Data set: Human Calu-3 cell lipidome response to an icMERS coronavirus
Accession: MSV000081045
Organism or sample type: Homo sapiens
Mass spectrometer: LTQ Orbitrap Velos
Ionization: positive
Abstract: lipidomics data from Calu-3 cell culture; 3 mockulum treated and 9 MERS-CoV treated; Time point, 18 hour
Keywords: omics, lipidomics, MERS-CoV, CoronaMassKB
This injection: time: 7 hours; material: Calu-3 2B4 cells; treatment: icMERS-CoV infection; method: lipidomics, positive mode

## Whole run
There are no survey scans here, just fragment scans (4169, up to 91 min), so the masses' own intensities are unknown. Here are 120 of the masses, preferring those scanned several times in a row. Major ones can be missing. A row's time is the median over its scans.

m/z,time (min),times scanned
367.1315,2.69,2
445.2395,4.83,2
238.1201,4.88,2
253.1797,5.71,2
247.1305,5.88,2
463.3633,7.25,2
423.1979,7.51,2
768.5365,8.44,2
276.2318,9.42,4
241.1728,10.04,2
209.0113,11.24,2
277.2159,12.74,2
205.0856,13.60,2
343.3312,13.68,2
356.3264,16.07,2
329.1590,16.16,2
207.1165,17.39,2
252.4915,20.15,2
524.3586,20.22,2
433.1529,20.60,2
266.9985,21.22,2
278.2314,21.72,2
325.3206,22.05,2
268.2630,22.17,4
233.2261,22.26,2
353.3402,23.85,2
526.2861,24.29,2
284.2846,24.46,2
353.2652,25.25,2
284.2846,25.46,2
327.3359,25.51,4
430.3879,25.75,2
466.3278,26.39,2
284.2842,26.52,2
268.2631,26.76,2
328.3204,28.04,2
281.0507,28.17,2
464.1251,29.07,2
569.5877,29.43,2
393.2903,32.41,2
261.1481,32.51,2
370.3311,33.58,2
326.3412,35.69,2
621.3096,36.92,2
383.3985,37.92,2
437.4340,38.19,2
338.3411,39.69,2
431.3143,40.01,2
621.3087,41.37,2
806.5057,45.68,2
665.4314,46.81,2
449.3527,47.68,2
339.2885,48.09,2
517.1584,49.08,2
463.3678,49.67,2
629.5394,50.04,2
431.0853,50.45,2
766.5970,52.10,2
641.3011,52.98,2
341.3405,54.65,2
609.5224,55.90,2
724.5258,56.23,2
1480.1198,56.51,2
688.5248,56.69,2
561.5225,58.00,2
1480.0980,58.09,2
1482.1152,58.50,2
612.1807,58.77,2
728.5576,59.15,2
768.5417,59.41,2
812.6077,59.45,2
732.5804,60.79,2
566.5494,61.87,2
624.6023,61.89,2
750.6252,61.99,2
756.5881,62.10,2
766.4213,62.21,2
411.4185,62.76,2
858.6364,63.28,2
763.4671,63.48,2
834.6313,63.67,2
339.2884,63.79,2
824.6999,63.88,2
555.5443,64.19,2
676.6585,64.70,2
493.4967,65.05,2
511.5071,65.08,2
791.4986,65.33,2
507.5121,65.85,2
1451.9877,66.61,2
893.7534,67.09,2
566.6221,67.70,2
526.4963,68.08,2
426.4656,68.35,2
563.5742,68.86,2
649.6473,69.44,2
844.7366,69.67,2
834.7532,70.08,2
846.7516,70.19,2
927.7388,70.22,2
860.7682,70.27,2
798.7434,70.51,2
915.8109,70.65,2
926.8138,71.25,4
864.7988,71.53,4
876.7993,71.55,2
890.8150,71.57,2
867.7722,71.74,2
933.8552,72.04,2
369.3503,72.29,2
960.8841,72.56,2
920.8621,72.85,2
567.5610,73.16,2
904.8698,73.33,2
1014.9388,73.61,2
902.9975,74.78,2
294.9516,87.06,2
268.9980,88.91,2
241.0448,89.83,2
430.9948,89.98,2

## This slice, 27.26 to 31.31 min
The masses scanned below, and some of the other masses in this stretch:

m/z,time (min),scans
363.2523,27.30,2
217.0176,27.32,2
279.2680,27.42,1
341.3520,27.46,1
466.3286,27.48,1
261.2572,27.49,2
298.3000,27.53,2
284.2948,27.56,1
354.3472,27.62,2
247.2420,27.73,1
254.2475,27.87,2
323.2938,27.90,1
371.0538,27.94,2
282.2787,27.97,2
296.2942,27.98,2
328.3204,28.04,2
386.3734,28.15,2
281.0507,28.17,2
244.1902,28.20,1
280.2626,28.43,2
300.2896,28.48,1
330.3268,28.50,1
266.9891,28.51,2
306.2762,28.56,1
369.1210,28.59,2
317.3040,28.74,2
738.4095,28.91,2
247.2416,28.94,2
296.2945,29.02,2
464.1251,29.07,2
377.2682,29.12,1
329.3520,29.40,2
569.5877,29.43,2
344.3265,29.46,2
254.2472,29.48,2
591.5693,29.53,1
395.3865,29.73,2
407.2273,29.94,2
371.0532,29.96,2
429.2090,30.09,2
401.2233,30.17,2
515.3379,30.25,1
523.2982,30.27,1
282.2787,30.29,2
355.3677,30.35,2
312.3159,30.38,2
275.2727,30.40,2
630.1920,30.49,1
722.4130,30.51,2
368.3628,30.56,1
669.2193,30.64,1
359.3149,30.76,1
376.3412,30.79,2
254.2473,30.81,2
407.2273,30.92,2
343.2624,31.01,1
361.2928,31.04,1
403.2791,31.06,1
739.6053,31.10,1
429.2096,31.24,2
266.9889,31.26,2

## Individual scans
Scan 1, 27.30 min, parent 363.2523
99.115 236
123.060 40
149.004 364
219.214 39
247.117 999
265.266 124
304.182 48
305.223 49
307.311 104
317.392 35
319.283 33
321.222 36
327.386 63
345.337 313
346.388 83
Composition C22H35O4+; not identified further. This scan alone may not settle the call. Some main peaks are unassigned, so the spectrum may be mixed.

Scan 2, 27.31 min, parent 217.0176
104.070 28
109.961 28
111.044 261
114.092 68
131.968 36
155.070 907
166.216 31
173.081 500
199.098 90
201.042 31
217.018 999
Low-mass fragments fit 111.044 C6H7O2+.

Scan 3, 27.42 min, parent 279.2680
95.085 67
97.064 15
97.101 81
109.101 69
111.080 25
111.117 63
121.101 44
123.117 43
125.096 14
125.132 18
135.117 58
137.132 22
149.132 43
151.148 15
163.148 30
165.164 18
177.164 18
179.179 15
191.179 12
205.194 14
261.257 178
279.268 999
Tentatively the lipid FA 19:1 (C19H36O2, [M+H-H2O]+).
Assigned peaks:
- 95.085: C7H11+
- 97.064: C6H9O+
- 97.101: C7H13+
- 109.101: C8H13+
- 111.080: C7H11O+
- 111.117: C8H15+
- 121.101: C9H13+
- 123.117: C9H15+
- 125.096: C8H13O+
- 125.132: C9H17+
- 135.117: C10H15+
- 137.132: C10H17+
- 149.132: C11H17+
- 151.148: C11H19+
- 163.148: C12H19+
- 165.164: C12H21+
- 177.164: C13H21+
- 179.179: C13H23+
- 191.179: C14H23+ loss of C5H12O
- 205.194: C15H25+ loss of C4H10O
- 261.257: C19H33+ loss of H2O
- 279.268: precursor

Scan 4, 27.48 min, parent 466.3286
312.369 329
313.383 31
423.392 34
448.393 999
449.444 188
Composition C23H49NO6P+; not identified further. This scan alone may not settle the call. Some main peaks are unassigned, so the spectrum may be mixed.

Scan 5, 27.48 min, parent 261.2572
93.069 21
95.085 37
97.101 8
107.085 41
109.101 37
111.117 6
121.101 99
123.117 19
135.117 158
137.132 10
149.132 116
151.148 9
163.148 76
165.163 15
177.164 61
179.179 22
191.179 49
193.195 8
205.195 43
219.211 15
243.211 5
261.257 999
Elutes with scan 3, and the two masses fit one molecule, C19H36O2, as [M+H-H2O]+ there and [M+H-2H2O]+ here. That would make the ion C19H33+.
Assigned peaks:
- 93.069: C7H9+
- 95.085: C7H11+
- 97.101: C7H13+
- 107.085: C8H11+
- 109.101: C8H13+
- 121.101: C9H13+
- 123.117: C9H15+
- 135.117: C10H15+
- 137.132: C10H17+
- 149.132: C11H17+
- 151.148: C11H19+
- 163.148: C12H19+ loss of C7H14
- 165.163: C12H21+ loss of C7H12
- 177.164: C13H21+ loss of C6H12
- 179.179: C13H23+ loss of C6H10
- 191.179: C14H23+ loss of C5H10
- 193.195: C14H25+ loss of C5H8
- 205.195: C15H25+ loss of C4H8
- 219.211: C16H27+ loss of C3H6
- 261.257: precursor

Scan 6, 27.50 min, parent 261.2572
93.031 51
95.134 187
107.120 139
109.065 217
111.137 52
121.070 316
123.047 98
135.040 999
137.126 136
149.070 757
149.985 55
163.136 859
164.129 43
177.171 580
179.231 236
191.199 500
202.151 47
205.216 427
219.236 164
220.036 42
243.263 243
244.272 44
Appears at about the same time as scan 3, and the two masses fit one molecule, C19H36O2, as [M+H-H2O]+ there and [M+H-2H2O]+ here. The ion is then C19H33+.

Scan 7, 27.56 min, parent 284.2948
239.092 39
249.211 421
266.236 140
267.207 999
Best ion formula, uncertain: C18H38NO+.

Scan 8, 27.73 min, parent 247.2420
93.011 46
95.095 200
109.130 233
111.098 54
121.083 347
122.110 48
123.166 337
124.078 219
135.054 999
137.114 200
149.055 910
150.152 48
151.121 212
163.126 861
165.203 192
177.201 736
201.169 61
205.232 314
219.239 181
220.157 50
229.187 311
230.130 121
Best ion formula, uncertain: C18H31+. This scan alone may not settle the call. Some main peaks are unassigned, so the spectrum may be mixed.

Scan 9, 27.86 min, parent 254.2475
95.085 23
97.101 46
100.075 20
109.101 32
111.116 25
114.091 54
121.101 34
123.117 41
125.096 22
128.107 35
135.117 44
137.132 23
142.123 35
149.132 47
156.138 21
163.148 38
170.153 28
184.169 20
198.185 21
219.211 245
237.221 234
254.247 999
Ion C16H32NO+, likely [M+H]+ of C16H31NO; structure open. Class: Fatty Acyls.
Assigned peaks:
- 95.085: C7H11+
- 97.101: C7H13+
- 100.075: C5H10NO+
- 109.101: C8H13+
- 111.116: C8H15+
- 114.091: C6H12NO+
- 121.101: C9H13+
- 123.117: C9H15+
- 125.096: C8H13O+
- 128.107: C7H14NO+
- 135.117: C10H15+
- 137.132: C10H17+
- 142.123: C8H16NO+
- 156.138: C9H18NO+ loss of C7H14
- 170.153: C10H20NO+ loss of C6H12
- 184.169: C11H22NO+ loss of C5H10
- 198.185: C12H24NO+ loss of C4H8
- 219.211: C16H27+ loss of H2O + NH3
- 237.221: C16H29O+ loss of NH3
- 254.247: precursor

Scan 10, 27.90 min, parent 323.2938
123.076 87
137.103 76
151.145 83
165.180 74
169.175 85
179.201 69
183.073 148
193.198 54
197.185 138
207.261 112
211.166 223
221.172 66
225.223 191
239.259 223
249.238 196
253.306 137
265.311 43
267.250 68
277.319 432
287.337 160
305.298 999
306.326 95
Best ion formula, uncertain: C21H39O2+. This scan alone may not settle the call. Some main peaks are unassigned, so the spectrum may be mixed.

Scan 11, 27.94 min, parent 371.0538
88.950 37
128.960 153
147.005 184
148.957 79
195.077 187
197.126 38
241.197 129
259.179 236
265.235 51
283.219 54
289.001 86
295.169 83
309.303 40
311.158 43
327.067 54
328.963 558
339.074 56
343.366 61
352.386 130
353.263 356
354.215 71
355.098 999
Likely metal adduct ion. This scan alone may not settle the call.

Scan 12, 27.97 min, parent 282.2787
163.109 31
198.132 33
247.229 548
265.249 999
Best ion formula, uncertain: C18H36NO+.

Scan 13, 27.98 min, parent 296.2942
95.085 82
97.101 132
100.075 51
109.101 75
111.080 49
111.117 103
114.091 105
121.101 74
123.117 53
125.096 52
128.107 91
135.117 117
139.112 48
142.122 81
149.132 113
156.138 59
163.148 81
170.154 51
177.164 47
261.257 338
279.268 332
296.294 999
Composition C19H38NO+; not identified further. Class: Fatty Acyls.
Assigned peaks:
- 95.085: C7H11+
- 97.101: C7H13+
- 100.075: C5H10NO+
- 109.101: C8H13+
- 111.080: C7H11O+
- 111.117: C8H15+
- 114.091: C6H12NO+
- 121.101: C9H13+
- 123.117: C9H15+
- 125.096: C8H13O+
- 128.107: C7H14NO+
- 135.117: C10H15+
- 139.112: C9H15O+
- 142.122: C8H16NO+
- 149.132: C11H17+
- 156.138: C9H18NO+
- 170.154: C10H20NO+
- 261.257: C19H33+ loss of H2O + NH3
- 279.268: C19H35O+ loss of NH3
- 296.294: precursor

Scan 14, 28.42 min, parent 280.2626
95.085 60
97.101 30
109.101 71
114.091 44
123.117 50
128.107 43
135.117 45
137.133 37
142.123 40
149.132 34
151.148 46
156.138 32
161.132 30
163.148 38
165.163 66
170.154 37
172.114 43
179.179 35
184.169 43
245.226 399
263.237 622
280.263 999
Composition C18H34NO+; not identified further.
Assigned peaks:
- 95.085: C7H11+
- 97.101: C7H13+
- 109.101: C8H13+
- 114.091: C6H12NO+
- 123.117: C9H15+
- 128.107: C7H14NO+
- 135.117: C10H15+
- 137.133: C10H17+
- 142.123: C8H16NO+
- 149.132: C11H17+
- 151.148: C11H19+
- 156.138: C9H18NO+
- 163.148: C12H19+
- 165.163: C12H21+
- 170.154: C10H20NO+
- 179.179: C13H23+
- 184.169: C11H22NO+ loss of C7H12
- 245.226: C18H29+ loss of H2O + NH3
- 263.237: C18H31O+ loss of NH3
- 280.263: precursor

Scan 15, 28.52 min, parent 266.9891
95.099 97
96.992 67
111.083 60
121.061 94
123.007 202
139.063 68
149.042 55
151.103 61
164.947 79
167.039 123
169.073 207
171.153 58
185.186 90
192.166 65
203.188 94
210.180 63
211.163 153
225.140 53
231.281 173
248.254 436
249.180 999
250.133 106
Likely inorganic or metal-containing ion. This scan alone may not settle the call.

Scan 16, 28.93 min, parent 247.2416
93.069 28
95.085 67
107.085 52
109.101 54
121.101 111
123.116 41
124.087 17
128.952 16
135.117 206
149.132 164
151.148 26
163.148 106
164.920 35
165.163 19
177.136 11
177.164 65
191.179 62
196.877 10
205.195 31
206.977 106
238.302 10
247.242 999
Composition C18H31+; not identified further.
Assigned peaks:
- 93.069: C7H9+
- 95.085: C7H11+
- 107.085: C8H11+
- 109.101: C8H13+
- 121.101: C9H13+
- 123.116: C9H15+
- 135.117: C10H15+
- 149.132: C11H17+ loss of C7H14
- 151.148: C11H19+ loss of C7H12
- 163.148: C12H19+ loss of C6H12
- 165.163: C12H21+ loss of C6H10
- 177.164: C13H21+ loss of C5H10
- 191.179: C14H23+ loss of C4H8
- 205.195: C15H25+ loss of C3H6
- 247.242: precursor

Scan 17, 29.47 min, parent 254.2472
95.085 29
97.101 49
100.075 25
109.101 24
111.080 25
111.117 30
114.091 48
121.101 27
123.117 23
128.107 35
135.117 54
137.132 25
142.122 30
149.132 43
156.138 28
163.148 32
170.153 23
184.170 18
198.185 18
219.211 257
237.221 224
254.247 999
Ion C16H32NO+, likely [M+H]+ of C16H31NO; structure open. Class: Fatty Acyls.
Assigned peaks:
- 95.085: C7H11+
- 97.101: C7H13+
- 100.075: C5H10NO+
- 109.101: C8H13+
- 111.080: C7H11O+
- 111.117: C8H15+
- 114.091: C6H12NO+
- 121.101: C9H13+
- 123.117: C9H15+
- 128.107: C7H14NO+
- 135.117: C10H15+
- 137.132: C10H17+
- 142.122: C8H16NO+
- 156.138: C9H18NO+ loss of C7H14
- 170.153: C10H20NO+ loss of C6H12
- 184.170: C11H22NO+ loss of C5H10
- 198.185: C12H24NO+ loss of C4H8
- 219.211: C16H27+ loss of H2O + NH3
- 237.221: C16H29O+ loss of NH3
- 254.247: precursor

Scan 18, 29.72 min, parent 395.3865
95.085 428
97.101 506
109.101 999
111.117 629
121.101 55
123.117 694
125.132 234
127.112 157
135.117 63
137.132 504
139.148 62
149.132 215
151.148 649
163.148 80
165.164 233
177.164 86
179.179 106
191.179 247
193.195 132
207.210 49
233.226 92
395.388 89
Ion C26H51O2+, likely [M+H]+ of C26H50O2; structure open.
Assigned peaks:
- 95.085: C7H11+
- 97.101: C7H13+
- 109.101: C8H13+
- 111.117: C8H15+
- 121.101: C9H13+
- 123.117: C9H15+
- 125.132: C9H17+
- 127.112: C8H15O+
- 135.117: C10H15+
- 137.132: C10H17+
- 139.148: C10H19+
- 149.132: C11H17+
- 151.148: C11H19+
- 163.148: C12H19+
- 165.164: C12H21+
- 177.164: C13H21+
- 179.179: C13H23+
- 191.179: C14H23+
- 193.195: C14H25+
- 207.210: C15H27+
- 395.388: precursor

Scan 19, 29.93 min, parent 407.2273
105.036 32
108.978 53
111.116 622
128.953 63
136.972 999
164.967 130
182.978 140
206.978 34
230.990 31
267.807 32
Ion C20H39O4S2+, likely [M+H]+ of C20H38O4S2; structure open.
Chance of each structure for C20H38O4S2 [M+H]+:
- CCCCC(CC)COC(=O)CSSCC(=O)OCC(CC)CCCC 0.26
- CC(C)CCCCCOC(=O)CSSCC(=O)OCCCCCC(C)C 0.12
- octyl 2-[(2-octoxy-2-oxoethyl)disulfanyl]acetate, CCCCCCCCOC(=O)CSSCC(=O)OCCCCCCCC 0.06
- something else 0.56
Assigned peaks:
- 108.978: C2H5OS2+
- 111.116: C8H15+
- 136.972: C3H5O2S2+
- 164.967: C4H5O3S2+
- 182.978: C4H7O4S2+

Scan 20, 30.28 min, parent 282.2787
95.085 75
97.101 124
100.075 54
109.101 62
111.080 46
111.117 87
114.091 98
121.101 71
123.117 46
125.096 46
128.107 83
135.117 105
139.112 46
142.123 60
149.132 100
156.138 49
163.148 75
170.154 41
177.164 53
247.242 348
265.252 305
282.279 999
C18H35NO, seen as [M+H]+: FA 18:1 amide. The chain is known only by its carbons and double bonds. Compound class: fatty acid amide.
Assigned peaks:
- 95.085: C7H11+
- 97.101: C7H13+
- 100.075: C5H10NO+
- 109.101: C8H13+
- 111.080: C7H11O+
- 111.117: C8H15+
- 114.091: C6H12NO+
- 121.101: C9H13+
- 123.117: C9H15+
- 125.096: C8H13O+
- 128.107: C7H14NO+
- 135.117: C10H15+
- 139.112: C9H15O+
- 142.123: C8H16NO+
- 149.132: C11H17+
- 156.138: C9H18NO+
- 170.154: C10H20NO+
- 247.242: C18H31+ loss of H2O + NH3
- 265.252: C18H33O+ loss of NH3
- 282.279: precursor

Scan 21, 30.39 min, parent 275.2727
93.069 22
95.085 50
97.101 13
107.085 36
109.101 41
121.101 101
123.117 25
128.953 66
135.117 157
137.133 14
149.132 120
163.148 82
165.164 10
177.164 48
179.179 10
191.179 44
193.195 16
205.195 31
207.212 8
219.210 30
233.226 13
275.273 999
Composition C20H35+; not identified further. Class: Unsaturated hydrocarbons.
Assigned peaks:
- 93.069: C7H9+
- 95.085: C7H11+
- 97.101: C7H13+
- 107.085: C8H11+
- 109.101: C8H13+
- 121.101: C9H13+
- 123.117: C9H15+
- 135.117: C10H15+
- 137.133: C10H17+
- 149.132: C11H17+
- 163.148: C12H19+
- 165.164: C12H21+
- 177.164: C13H21+ loss of C7H14
- 179.179: C13H23+ loss of C7H12
- 191.179: C14H23+ loss of C6H12
- 193.195: C14H25+ loss of C6H10
- 205.195: C15H25+ loss of C5H10
- 219.210: C16H27+ loss of C4H8
- 233.226: C17H29+ loss of C3H6
- 275.273: precursor

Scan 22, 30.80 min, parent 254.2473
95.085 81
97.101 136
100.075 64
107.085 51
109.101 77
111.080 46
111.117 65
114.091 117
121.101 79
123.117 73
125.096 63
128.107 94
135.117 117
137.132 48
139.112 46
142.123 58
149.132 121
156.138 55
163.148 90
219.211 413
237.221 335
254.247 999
Ion C16H32NO+, likely [M+H]+ of C16H31NO; structure open. Class: Fatty Acyls.
Assigned peaks:
- 95.085: C7H11+
- 97.101: C7H13+
- 100.075: C5H10NO+
- 107.085: C8H11+
- 109.101: C8H13+
- 111.080: C7H11O+
- 111.117: C8H15+
- 114.091: C6H12NO+
- 121.101: C9H13+
- 123.117: C9H15+
- 125.096: C8H13O+
- 128.107: C7H14NO+
- 135.117: C10H15+
- 137.132: C10H17+
- 139.112: C9H15O+
- 142.123: C8H16NO+
- 156.138: C9H18NO+ loss of C7H14
- 219.211: C16H27+ loss of H2O + NH3
- 237.221: C16H29O+ loss of NH3
- 254.247: precursor

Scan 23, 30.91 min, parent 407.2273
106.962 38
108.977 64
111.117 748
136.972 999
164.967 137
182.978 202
Ion C20H39O4S2+, likely [M+H]+ of C20H38O4S2; structure open.
Chance of each structure for C20H38O4S2 [M+H]+:
- CCCCC(CC)COC(=O)CSSCC(=O)OCC(CC)CCCC 0.26
- CC(C)CCCCCOC(=O)CSSCC(=O)OCCCCCC(C)C 0.12
- octyl 2-[(2-octoxy-2-oxoethyl)disulfanyl]acetate, CCCCCCCCOC(=O)CSSCC(=O)OCCCCCCCC 0.06
- something else 0.56
Assigned peaks:
- 108.977: C2H5OS2+
- 111.117: C8H15+
- 136.972: C3H5O2S2+
- 164.967: C4H5O3S2+
- 182.978: C4H7O4S2+

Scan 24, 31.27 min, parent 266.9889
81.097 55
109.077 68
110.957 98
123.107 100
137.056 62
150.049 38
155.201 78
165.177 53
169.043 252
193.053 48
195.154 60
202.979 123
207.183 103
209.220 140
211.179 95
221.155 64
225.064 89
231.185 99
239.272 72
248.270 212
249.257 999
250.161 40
Likely inorganic or metal-containing ion. This scan alone may not settle the call.

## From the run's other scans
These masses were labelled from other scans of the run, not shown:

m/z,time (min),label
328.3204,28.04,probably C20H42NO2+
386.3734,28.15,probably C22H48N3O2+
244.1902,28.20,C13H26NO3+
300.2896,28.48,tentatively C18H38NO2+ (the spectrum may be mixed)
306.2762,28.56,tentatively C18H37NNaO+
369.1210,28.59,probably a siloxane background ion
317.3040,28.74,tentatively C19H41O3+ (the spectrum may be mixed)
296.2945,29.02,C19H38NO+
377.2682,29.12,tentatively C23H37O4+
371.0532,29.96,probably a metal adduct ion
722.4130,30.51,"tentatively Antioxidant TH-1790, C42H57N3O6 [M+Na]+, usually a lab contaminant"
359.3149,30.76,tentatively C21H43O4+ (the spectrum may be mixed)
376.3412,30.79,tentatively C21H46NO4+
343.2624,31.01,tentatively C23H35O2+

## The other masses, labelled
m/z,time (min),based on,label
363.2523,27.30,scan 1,probably C22H35O4+ (the spectrum may be mixed)
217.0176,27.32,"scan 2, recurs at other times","unknown (perhaps background, or a peak's tail)"
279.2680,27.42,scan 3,"tentatively FA 19:1, C19H36O2 [M+H-H2O]+"
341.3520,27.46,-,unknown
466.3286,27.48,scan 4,probably C23H49NO6P+ (the spectrum may be mixed)
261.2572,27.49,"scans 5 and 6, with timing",probably [M+H-2H2O]+ of the molecule that gives 279.2680 (tentatively FA 19:1)
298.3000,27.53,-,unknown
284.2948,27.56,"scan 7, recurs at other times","tentatively C18H38NO+ (perhaps background, or a peak's tail)"
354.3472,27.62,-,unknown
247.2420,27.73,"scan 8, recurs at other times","tentatively C18H31+ (the spectrum may be mixed) (perhaps background, or a peak's tail)"
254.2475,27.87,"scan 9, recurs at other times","probably C16H31NO [M+H]+ (perhaps background, or a peak's tail)"
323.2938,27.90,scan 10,tentatively C21H39O2+ (the spectrum may be mixed)
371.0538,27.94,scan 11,probably a metal adduct ion
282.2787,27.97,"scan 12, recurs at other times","tentatively C18H36NO+ (perhaps background, or a peak's tail)"
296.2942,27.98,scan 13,C19H38NO+
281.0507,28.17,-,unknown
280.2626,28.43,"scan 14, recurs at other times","C18H34NO+ (perhaps background, or a peak's tail)"
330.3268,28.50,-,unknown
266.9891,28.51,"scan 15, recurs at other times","probably an inorganic or metal-containing ion (perhaps background, or a peak's tail)"
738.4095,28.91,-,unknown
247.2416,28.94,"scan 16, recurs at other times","C18H31+ (perhaps background, or a peak's tail)"
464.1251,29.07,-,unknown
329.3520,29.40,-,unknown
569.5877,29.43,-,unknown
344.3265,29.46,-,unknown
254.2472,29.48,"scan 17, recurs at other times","probably C16H31NO [M+H]+ (perhaps background, or a peak's tail)"
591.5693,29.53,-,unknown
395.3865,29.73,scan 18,probably C26H50O2 [M+H]+
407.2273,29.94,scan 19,probably C20H38O4S2 [M+H]+
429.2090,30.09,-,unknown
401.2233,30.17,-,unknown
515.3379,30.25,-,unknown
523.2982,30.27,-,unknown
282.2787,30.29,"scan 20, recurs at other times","putatively FA 18:1 amide, C18H35NO [M+H]+, usually a lab contaminant (perhaps background, or a peak's tail)"
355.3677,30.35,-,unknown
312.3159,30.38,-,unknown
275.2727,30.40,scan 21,C20H35+
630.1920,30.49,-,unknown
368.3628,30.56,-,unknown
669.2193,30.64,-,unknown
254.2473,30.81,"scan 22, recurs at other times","probably C16H31NO [M+H]+ (perhaps background, or a peak's tail)"
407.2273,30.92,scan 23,probably C20H38O4S2 [M+H]+
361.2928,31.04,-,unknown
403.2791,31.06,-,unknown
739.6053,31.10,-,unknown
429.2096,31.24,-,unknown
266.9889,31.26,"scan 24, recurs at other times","probably an inorganic or metal-containing ion (perhaps background, or a peak's tail)"

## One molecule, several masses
- At 27.42 min, 2 masses probably come from one molecule, tentatively FA 19:1 (C19H36O2): 279.2680 [M+H-H2O]+ and 261.2572 [M+H-2H2O]+.